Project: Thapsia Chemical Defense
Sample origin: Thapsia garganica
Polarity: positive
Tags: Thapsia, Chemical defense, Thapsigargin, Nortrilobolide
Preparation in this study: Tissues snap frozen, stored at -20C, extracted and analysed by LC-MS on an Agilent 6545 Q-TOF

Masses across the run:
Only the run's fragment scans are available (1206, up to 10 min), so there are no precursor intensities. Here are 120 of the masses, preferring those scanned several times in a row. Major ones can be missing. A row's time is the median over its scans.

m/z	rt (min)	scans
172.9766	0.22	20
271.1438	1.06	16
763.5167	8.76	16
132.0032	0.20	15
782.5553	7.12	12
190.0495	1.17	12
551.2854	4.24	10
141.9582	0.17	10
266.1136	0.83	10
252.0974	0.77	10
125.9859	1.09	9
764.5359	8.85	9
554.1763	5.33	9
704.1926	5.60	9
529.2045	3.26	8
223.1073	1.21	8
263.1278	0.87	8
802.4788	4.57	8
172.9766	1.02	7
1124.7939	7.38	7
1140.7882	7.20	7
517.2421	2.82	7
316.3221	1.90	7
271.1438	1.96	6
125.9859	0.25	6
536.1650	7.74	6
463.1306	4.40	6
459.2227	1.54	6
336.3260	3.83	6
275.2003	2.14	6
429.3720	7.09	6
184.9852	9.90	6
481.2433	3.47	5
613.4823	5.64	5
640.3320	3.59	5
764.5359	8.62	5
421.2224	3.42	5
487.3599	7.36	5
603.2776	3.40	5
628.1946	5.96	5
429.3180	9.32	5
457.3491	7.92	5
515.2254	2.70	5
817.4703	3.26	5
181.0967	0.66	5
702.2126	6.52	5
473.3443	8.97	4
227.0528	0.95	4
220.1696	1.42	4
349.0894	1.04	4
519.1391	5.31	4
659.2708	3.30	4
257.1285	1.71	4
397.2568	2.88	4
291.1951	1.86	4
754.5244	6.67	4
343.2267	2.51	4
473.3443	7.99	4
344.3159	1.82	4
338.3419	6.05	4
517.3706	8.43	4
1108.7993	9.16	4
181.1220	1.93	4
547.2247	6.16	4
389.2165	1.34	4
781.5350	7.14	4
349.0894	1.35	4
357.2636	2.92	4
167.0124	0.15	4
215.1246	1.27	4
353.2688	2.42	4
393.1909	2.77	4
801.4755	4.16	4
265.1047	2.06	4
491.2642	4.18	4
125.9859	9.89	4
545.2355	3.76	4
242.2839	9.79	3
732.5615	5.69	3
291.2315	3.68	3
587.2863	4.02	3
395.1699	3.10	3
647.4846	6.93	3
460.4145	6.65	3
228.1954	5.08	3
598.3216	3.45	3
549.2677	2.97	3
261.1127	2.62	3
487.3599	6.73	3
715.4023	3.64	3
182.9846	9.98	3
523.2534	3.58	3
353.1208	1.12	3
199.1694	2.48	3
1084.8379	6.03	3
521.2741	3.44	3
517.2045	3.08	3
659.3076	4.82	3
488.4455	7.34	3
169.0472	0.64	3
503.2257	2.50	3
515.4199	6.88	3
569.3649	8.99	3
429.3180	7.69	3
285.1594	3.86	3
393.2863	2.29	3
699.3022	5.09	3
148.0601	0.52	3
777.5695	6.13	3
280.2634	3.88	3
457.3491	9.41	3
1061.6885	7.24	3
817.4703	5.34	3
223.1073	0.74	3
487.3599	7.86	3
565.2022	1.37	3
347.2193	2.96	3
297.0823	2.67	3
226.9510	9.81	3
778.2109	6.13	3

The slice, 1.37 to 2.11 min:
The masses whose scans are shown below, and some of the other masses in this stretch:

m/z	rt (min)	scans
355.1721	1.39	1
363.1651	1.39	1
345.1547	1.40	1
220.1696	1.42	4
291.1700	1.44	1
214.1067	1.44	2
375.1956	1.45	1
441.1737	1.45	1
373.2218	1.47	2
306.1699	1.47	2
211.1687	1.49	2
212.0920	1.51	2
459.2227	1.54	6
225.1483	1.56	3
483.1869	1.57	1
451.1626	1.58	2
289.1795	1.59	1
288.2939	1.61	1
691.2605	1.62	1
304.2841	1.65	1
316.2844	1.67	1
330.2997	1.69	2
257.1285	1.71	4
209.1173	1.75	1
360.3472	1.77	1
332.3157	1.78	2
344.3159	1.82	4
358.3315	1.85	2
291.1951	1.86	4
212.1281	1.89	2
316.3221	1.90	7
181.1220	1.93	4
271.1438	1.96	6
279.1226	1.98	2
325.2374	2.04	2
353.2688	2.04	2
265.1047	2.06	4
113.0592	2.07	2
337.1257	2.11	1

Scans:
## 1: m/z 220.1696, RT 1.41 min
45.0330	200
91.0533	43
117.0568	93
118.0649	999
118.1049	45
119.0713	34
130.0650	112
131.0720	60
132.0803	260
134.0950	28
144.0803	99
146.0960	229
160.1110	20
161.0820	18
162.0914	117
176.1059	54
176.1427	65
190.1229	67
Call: Ion C14H22NO+, likely [M+H]+ of C14H21NO; structure open. Confidence 0.75.
Peaks: m/z 190.1229 C12H16NO+; m/z 176.1427 C12H18N+; m/z 176.1059 C11H14NO+; m/z 162.0914 C10H12NO+; m/z 146.0960 C10H12N+; m/z 132.0803 C9H10N+; m/z 118.0649 C8H8N+; m/z 91.0533 C7H7+; m/z 45.0330 C2H5O+

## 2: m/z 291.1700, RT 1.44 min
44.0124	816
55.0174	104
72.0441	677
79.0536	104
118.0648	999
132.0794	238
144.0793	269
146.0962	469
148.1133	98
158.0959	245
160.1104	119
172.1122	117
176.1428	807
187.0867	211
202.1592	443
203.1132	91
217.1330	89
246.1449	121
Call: Best ion formula, uncertain: C16H23N2O3+. Confidence 0.65.
Peaks: m/z 217.1330 C13H17N2O+; m/z 202.1592 C14H20N+; m/z 187.0867 C11H11N2O+; m/z 176.1428 C12H18N+; m/z 172.1122 C12H14N+; m/z 158.0959 C11H12N+; m/z 146.0962 C10H12N+; m/z 144.0793 C10H10N+; m/z 132.0794 C9H10N+; m/z 118.0648 C8H8N+; m/z 79.0536 C6H7+; m/z 72.0441 C3H6NO+; m/z 55.0174 C3H3O+; m/z 44.0124 CH2NO+

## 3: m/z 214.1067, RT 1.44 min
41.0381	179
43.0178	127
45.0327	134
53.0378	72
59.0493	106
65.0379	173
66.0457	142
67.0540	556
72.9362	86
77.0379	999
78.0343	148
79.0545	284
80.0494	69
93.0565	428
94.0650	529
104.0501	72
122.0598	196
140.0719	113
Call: Ion C10H16NO4+, likely [M+H]+ of C10H15NO4; structure open. Confidence 0.93.
Ranked candidates for C10H15NO4 [M+H]+: kainic acid, C=C(C)C1CNC(C(=O)O)C1CC(=O)O: 10%; dimethyl 3-azabicyclo[3.2.0]heptane-1,5-dicarboxylate, COC(=O)C12CCC1(C(=O)OC)CNC2: 4%; not listed: 86%
Peaks: m/z 122.0598 C7H8NO+; m/z 104.0501 C7H6N+; m/z 94.0650 C6H8N+; m/z 93.0565 C6H7N+•; m/z 80.0494 C5H6N+; m/z 79.0545 C6H7+; m/z 78.0343 C5H4N+; m/z 77.0379 C6H5+; m/z 67.0540 C5H7+; m/z 65.0379 C5H5+; m/z 59.0493 C3H7O+; m/z 53.0378 C4H5+; m/z 45.0327 C2H5O+; m/z 43.0178 C2H3O+; m/z 41.0381 C3H5+

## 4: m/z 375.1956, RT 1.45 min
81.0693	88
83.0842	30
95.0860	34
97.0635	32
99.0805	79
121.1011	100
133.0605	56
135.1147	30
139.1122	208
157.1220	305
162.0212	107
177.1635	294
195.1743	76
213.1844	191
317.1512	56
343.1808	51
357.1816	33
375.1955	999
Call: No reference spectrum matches. Formula candidates: C17H31N2O5S+ 0.22. Low-mass fragments fit 139.1122 C9H15O+, 121.1011 C9H13+, 95.0860 C7H11+, 83.0842 C6H11+, 81.0693 C6H9+.

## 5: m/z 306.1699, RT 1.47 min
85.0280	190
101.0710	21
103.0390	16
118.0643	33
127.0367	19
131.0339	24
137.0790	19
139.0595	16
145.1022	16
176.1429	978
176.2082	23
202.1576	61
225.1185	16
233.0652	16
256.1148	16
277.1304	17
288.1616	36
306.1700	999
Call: Composition C17H24NO4+; not identified further. Confidence 0.99.
Peaks: m/z 306.1700 C17H24NO4+ (precursor); m/z 202.1576 C14H20N+; m/z 176.1429 C12H18N+; m/z 85.0280 C4H5O2+

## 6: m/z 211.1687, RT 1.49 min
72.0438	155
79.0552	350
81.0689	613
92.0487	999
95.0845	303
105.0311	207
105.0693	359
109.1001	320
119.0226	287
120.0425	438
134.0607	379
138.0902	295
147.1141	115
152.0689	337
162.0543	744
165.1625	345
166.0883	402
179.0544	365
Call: Best ion formula, uncertain: C13H23O2+. Possibly formed in the source. Much of the strong signal is not assigned to this ion.

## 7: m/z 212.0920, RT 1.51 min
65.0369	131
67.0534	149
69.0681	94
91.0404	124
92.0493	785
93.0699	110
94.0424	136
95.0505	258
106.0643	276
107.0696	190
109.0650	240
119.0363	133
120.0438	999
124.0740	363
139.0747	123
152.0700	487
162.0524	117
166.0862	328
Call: Ion C10H14NO4+, likely [M+H]+ of C10H13NO4; structure open. Confidence 0.95.
Ranked candidates for C10H13NO4 [M+H]+: dimethyl 2,7-dihydro-1H-azepine-3,6-dicarboxylate, COC(=O)C1=CC=C(C(=O)OC)CNC1: 16%; dimethyl 4-methyl-1,4-dihydropyridine-3,5-dicarboxylate, COC(=O)C1=CNC=C(C(=O)OC)C1C: 5%; not listed: 79%
Peaks: m/z 166.0862 C9H12NO2+; m/z 152.0700 C8H10NO2+; m/z 139.0747 C8H11O2+; m/z 120.0438 C7H6NO+; m/z 119.0363 C7H5NO+•; m/z 109.0650 C7H9O+; m/z 107.0696 C4H11O3+; m/z 106.0643 C7H8N+; m/z 93.0699 C7H9+; m/z 92.0493 C6H6N+; m/z 91.0404 C6H5N+•; m/z 67.0534 C5H7+

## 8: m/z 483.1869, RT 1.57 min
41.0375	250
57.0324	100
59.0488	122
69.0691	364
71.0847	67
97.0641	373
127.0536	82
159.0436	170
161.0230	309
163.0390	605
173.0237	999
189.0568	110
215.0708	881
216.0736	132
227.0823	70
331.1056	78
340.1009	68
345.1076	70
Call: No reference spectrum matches. Formula: undetermined. Low-mass fragments fit 127.0536 C10H7+, 71.0847 C5H11+, 69.0691 C5H9+, 59.0488 C3H7O+, 57.0324 C3H5O+, 41.0375 C3H5+.

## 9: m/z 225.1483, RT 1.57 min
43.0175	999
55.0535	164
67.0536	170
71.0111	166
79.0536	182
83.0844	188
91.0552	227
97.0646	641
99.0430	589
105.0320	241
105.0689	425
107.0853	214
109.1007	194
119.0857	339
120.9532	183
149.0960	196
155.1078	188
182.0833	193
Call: Ion C13H21O3+, likely [M+H]+ of C13H20O3; structure open. Confidence 0.98.
Ranked candidates for C13H20O3 [M+H]+: CC(=O)C=CC12CC(O)CC(C)(C)C1(C)O2: 7%; Annuionone C, CC(O)C=CC12OC1(C)CC(=O)CC2(C)C: 4%; 3-acetyl-4,4-dimethyl-2-(3-oxobutyl)cyclopentan-1-one, CC(=O)CCC1C(=O)CC(C)(C)C1C(C)=O: 3%; not listed: 86%
Peaks: m/z 149.0960 C10H13O+; m/z 119.0857 C9H11+; m/z 109.1007 C8H13+; m/z 107.0853 C8H11+; m/z 105.0689 C8H9+; m/z 99.0430 C5H7O2+; m/z 97.0646 C6H9O+; m/z 83.0844 C6H11+; m/z 79.0536 C6H7+; m/z 67.0536 C5H7+; m/z 55.0535 C4H7+; m/z 43.0175 C2H3O+

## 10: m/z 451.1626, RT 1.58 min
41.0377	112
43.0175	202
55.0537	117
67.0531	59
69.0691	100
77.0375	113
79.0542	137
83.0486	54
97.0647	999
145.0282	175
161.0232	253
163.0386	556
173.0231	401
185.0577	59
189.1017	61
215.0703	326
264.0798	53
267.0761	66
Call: Best ion formula, uncertain: C22H27O10+. A better scan would help confirm this. Confidence 0.80.
Peaks: m/z 215.0703 C13H11O3+; m/z 163.0386 C9H7O3+; m/z 161.0232 C9H5O3+; m/z 145.0282 C9H5O2+; m/z 97.0647 C6H9O+; m/z 83.0486 C5H7O+; m/z 79.0542 C6H7+; m/z 77.0375 C6H5+; m/z 69.0691 C5H9+; m/z 67.0531 C5H7+; m/z 55.0537 C4H7+; m/z 43.0175 C2H3O+; m/z 41.0377 C3H5+

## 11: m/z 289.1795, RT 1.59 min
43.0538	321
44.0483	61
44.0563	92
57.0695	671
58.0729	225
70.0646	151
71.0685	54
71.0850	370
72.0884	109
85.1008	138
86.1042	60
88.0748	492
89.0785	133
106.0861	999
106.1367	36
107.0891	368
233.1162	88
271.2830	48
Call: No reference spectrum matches. Formula: undetermined. Low-mass fragments fit 88.0748 C4H10NO+, 85.1008 C6H13+, 71.0850 C5H11+, 70.0646 C4H8N+, 57.0695 C4H9+, 44.0483 C2H6N+, 43.0538 C3H7+. Possible markers: 70.0646 (proline immonium).

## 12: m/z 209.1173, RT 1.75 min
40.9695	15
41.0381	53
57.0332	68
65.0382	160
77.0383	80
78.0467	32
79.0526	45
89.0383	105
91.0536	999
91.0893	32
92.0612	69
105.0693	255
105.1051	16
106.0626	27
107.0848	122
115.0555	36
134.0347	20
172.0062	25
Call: Ion C12H17O3+, likely [M+H]+ of C12H16O3; structure open. Confidence 0.98. Likely class: Benzene and substituted derivatives.
Peaks: m/z 107.0848 C8H11+; m/z 105.0693 C8H9+; m/z 91.0536 C7H7+; m/z 89.0383 C7H5+; m/z 77.0383 C6H5+; m/z 65.0382 C5H5+; m/z 57.0332 C3H5O+; m/z 41.0381 C3H5+

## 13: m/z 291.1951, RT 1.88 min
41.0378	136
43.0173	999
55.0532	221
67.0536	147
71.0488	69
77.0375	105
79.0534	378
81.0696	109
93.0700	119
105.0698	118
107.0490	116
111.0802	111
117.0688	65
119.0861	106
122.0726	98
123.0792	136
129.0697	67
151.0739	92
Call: Ion C18H27O3+, likely [M+H]+ of C18H26O3; structure open. Confidence 0.97.
Peaks: m/z 151.0739 C9H11O2+; m/z 129.0697 C10H9+; m/z 123.0792 C8H11O+; m/z 119.0861 C9H11+; m/z 117.0688 C9H9+; m/z 111.0802 C7H11O+; m/z 107.0490 C7H7O+; m/z 105.0698 C8H9+; m/z 93.0700 C7H9+; m/z 81.0696 C6H9+; m/z 79.0534 C6H7+; m/z 77.0375 C6H5+; m/z 71.0488 C4H7O+; m/z 67.0536 C5H7+; m/z 55.0532 C4H7+; m/z 43.0173 C2H3O+; m/z 41.0378 C3H5+

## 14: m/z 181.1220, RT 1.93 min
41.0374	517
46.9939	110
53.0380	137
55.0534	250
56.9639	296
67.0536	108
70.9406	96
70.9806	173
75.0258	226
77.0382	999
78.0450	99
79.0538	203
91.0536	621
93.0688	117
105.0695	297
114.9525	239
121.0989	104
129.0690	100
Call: Ion C11H17O2+, likely [M+H]+ of C11H16O2; structure open. Confidence 0.88.
Ranked candidates for C11H16O2 [M+H]+: Dihydroactinidiolide, CC1(C)CCCC2(C)OC(=O)C=C12: 14%; not listed: 86%
Peaks: m/z 129.0690 C10H9+; m/z 105.0695 C8H9+; m/z 93.0688 C7H9+; m/z 91.0536 C7H7+; m/z 79.0538 C6H7+; m/z 77.0382 C6H5+; m/z 67.0536 C5H7+; m/z 55.0534 C4H7+; m/z 53.0380 C4H5+; m/z 41.0374 C3H5+

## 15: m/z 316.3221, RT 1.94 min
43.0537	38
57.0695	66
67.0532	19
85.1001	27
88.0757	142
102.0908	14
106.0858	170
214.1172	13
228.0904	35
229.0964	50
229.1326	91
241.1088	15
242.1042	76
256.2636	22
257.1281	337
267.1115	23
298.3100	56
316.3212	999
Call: Ion C19H42NO2+, likely [M+H]+ of C19H41NO2; structure open.

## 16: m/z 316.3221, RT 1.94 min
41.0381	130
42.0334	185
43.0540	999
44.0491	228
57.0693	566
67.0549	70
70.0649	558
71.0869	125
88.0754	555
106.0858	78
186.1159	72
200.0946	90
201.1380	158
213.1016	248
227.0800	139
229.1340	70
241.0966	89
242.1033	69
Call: Ion C19H42NO2+, likely [M+H]+ of C19H41NO2; structure open. Confidence 0.89.
Ranked candidates for C19H41NO2 [M+H]+: 2-[2-hydroxyethyl(pentadecyl)amino]ethanol, CCCCCCCCCCCCCCCN(CCO)CCO: 44%; 2-[2-hydroxyethyl(13-methyltetradecyl)amino]ethanol, CC(C)CCCCCCCCCCCCN(CCO)CCO: 4%; not listed: 52%
Peaks: m/z 106.0858 C4H12NO2+; m/z 88.0754 C4H10NO+; m/z 70.0649 C4H8N+; m/z 67.0549 C5H7+; m/z 57.0693 C4H9+; m/z 44.0491 C2H6N+; m/z 43.0540 C3H7+; m/z 42.0334 C2H4N+; m/z 41.0381 C3H5+

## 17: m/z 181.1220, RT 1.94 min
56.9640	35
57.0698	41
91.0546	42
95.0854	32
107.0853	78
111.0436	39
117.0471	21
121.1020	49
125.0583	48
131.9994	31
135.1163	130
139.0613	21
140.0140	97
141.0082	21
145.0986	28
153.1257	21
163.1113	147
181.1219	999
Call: Tentatively Dihydroactinidiolide, CC1(C)CCCC2(C)OC(=O)C=C12 (C11H16O2, [M+H]+). Confidence 0.58.
Ranked candidates for C11H16O2 [M+H]+: Dihydroactinidiolide, CC1(C)CCCC2(C)OC(=O)C=C12: 58%; 4,8-dimethyl-4a,5,6,7,8,8a-hexahydroisochromen-1-one, CC1=COC(=O)C2C(C)CCCC12: 4%; C=CC1C(C)CCC1C(=C)C(=O)O: 4%; not listed: 34%
Peaks: m/z 181.1219 C11H17O2+ (precursor); m/z 163.1113 C11H15O+; m/z 135.1163 C10H15+; m/z 125.0583 C7H9O2+; m/z 121.1020 C9H13+; m/z 111.0436 C6H7O2+; m/z 107.0853 C8H11+; m/z 95.0854 C7H11+; m/z 91.0546 C7H7+; m/z 57.0698 C4H9+

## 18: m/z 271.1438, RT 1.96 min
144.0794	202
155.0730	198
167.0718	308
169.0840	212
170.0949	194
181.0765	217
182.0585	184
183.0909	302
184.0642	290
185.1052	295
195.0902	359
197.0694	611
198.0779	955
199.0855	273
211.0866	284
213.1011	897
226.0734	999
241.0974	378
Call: Ion C16H19N2O2+, likely [M+H]+ of C16H18N2O2; structure open. Confidence 0.81.
Peaks: m/z 241.0974 C14H13N2O2+; m/z 213.1011 C13H13N2O+; m/z 211.0866 C13H11N2O+; m/z 199.0855 C12H11N2O+; m/z 198.0779 C12H10N2O+•; m/z 197.0694 C12H9N2O+; m/z 195.0902 C13H11N2+; m/z 183.0909 C12H11N2+; m/z 182.0585 C12H8NO+; m/z 181.0765 C12H9N2+; m/z 170.0949 C12H12N+; m/z 167.0718 C12H9N+•; m/z 155.0730 C11H9N+•; m/z 144.0794 C10H10N+

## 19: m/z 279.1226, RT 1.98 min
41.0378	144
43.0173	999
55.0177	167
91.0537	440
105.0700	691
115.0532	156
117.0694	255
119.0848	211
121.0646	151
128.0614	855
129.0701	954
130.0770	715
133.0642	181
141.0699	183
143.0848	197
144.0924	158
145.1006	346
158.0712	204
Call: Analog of Inulicin (C=C1C(=O)OC2CC(C)=C(C(C)CCCOC(C)=O)C(O)C12); mass difference -30.0470, -C2H6. 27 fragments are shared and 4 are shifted. That gives C15H18O5 ([M+H]+). The link is tentative.
Peaks: m/z 145.1006 C11H13+; m/z 144.0924 C11H12+•; m/z 143.0848 C11H11+; m/z 141.0699 C11H9+; m/z 133.0642 C9H9O+; m/z 130.0770 C10H10+•; m/z 129.0701 C10H9+; m/z 128.0614 C10H8+•; m/z 121.0646 C8H9O+; m/z 119.0848 C9H11+; m/z 117.0694 C9H9+; m/z 115.0532 C9H7+; m/z 105.0700 C8H9+; m/z 91.0537 C7H7+; m/z 55.0177 C3H3O+; m/z 43.0173 C2H3O+; m/z 41.0378 C3H5+

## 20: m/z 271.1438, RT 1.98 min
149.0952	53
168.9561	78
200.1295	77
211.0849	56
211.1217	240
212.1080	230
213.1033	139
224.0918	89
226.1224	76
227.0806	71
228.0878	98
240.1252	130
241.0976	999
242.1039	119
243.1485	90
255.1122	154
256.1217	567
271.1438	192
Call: Best ion formula, uncertain: C16H19N2O2+. Confidence 0.61.
Peaks: m/z 271.1438 C16H19N2O2+ (precursor); m/z 256.1217 C15H16N2O2+•; m/z 255.1122 C15H15N2O2+; m/z 243.1485 C15H19N2O+; m/z 241.0976 C14H13N2O2+; m/z 240.1252 C15H16N2O+•; m/z 227.0806 C13H11N2O2+; m/z 226.1224 C15H16NO+; m/z 211.1217 C14H15N2+; m/z 211.0849 C13H11N2O+; m/z 149.0952 C10H13O+

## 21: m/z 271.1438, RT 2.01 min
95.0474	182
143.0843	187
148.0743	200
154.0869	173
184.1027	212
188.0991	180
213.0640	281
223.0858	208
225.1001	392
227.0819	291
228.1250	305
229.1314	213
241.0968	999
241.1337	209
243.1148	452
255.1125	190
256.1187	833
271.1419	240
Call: Best ion formula, uncertain: C16H19N2O2+. Confidence 0.59.
Peaks: m/z 271.1419 C16H19N2O2+ (precursor); m/z 256.1187 C15H16N2O2+•; m/z 255.1125 C15H15N2O2+; m/z 241.1337 C15H17N2O+; m/z 241.0968 C14H13N2O2+; m/z 229.1314 C14H17N2O+; m/z 228.1250 C14H16N2O+•; m/z 227.0819 C13H11N2O2+; m/z 225.1001 C14H13N2O+; m/z 223.0858 C14H11N2O+; m/z 213.0640 C12H9N2O2+; m/z 154.0869 C8H12NO2+; m/z 148.0743 C9H10NO+; m/z 143.0843 C11H11+

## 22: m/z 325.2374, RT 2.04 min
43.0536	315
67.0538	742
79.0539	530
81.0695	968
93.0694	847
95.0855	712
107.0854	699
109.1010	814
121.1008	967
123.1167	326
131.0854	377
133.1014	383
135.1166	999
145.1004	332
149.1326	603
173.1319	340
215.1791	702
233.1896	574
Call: Probably MG 16:3, C19H32O4, as [M+H]+. Confidence 0.86.
Peaks: m/z 233.1896 C16H25O+; m/z 215.1791 C16H23+; m/z 173.1319 C13H17+; m/z 149.1326 C11H17+; m/z 145.1004 C11H13+; m/z 135.1166 C10H15+; m/z 133.1014 C10H13+; m/z 131.0854 C10H11+; m/z 123.1167 C9H15+; m/z 121.1008 C9H13+; m/z 109.1010 C8H13+; m/z 107.0854 C8H11+; m/z 95.0855 C7H11+; m/z 93.0694 C7H9+; m/z 81.0695 C6H9+; m/z 79.0539 C6H7+; m/z 67.0538 C5H7+; m/z 43.0536 C3H7+

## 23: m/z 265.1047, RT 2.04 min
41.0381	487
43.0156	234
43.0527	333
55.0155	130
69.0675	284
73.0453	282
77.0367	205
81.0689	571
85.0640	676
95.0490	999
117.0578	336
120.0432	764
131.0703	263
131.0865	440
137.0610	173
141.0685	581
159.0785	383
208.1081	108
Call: Best ion formula, uncertain: C12H18NaO5+. A better scan would help confirm this. Confidence 0.72.
Peaks: m/z 208.1081 C12H16O3+•; m/z 159.0785 C9H12NaO+; m/z 141.0685 C11H9+; m/z 131.0703 C6H11O3+; m/z 95.0490 C6H7O+; m/z 85.0640 C5H9O+; m/z 81.0689 C6H9+; m/z 55.0155 CH4NaO+; m/z 41.0381 C3H5+

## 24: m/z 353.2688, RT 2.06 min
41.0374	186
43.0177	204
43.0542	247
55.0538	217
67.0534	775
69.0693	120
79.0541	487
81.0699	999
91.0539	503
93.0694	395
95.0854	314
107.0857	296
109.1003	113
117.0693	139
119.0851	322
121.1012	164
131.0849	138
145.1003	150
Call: Probably MG 18:3, C21H36O4, as [M+H]+. Confidence 0.75.
Peaks: m/z 145.1003 C11H13+; m/z 131.0849 C10H11+; m/z 121.1012 C9H13+; m/z 119.0851 C9H11+; m/z 117.0693 C9H9+; m/z 109.1003 C8H13+; m/z 107.0857 C8H11+; m/z 95.0854 C7H11+; m/z 93.0694 C7H9+; m/z 91.0539 C7H7+; m/z 81.0699 C6H9+; m/z 79.0541 C6H7+; m/z 69.0693 C5H9+; m/z 67.0534 C5H7+; m/z 55.0538 C4H7+; m/z 43.0542 C3H7+; m/z 43.0177 C2H3O+; m/z 41.0374 C3H5+

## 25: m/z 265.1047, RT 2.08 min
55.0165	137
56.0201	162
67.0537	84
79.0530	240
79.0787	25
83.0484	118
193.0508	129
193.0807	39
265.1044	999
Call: Best ion formula, uncertain: C12H18NaO5+. Confidence 0.74.
Peaks: m/z 265.1044 C12H18NaO5+ (precursor); m/z 83.0484 C5H7O+; m/z 79.0530 C6H7+; m/z 67.0537 C5H7+

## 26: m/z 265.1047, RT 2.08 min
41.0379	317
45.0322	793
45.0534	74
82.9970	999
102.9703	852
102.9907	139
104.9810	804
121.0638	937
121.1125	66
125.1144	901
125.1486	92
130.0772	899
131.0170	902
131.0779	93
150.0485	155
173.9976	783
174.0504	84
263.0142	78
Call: Best ion formula, uncertain: C12H18NaO5+. A better scan would help confirm this. Confidence 0.74.
Peaks: m/z 130.0772 C10H10+•; m/z 121.0638 C8H9O+; m/z 104.9810 C2HO5+; m/z 45.0322 C2H5O+; m/z 41.0379 C3H5+

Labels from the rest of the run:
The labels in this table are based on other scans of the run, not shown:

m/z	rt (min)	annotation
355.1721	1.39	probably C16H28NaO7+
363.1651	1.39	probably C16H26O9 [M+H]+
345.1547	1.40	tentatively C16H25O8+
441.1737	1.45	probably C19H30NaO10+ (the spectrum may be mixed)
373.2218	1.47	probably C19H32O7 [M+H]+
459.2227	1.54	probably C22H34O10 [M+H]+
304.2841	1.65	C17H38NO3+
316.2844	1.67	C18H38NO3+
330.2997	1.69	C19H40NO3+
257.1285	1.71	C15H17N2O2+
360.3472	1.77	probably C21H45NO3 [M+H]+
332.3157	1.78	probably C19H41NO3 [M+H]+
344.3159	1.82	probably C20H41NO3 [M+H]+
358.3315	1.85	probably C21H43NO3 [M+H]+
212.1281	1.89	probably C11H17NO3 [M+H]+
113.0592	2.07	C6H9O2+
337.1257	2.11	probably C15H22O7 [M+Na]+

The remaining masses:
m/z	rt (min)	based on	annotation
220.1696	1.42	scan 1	probably C14H21NO [M+H]+
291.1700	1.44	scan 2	tentatively C16H23N2O3+
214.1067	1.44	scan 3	probably C10H15NO4 [M+H]+
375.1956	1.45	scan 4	unknown
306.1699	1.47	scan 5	C17H24NO4+
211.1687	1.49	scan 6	tentatively C13H23O2+ (the spectrum may be mixed)
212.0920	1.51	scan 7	probably C10H13NO4 [M+H]+
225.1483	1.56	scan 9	probably C13H20O3 [M+H]+
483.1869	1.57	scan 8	unknown
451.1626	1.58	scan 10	tentatively C22H27O10+
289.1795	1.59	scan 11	unknown
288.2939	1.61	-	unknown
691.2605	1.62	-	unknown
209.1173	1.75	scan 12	probably C12H16O3 [M+H]+
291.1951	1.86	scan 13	probably C18H26O3 [M+H]+
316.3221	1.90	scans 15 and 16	probably C19H41NO2 [M+H]+
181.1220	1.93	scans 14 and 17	tentatively Dihydroactinidiolide, C11H16O2 [M+H]+
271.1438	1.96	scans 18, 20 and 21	probably C16H18N2O2 [M+H]+
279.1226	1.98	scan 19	probably C15H18O5 [M+H]+
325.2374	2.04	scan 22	likely MG 16:3, C19H32O4 [M+H]+
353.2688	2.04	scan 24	likely MG 18:3, C21H36O4 [M+H]+
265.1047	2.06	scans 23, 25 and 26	tentatively C12H18NaO5+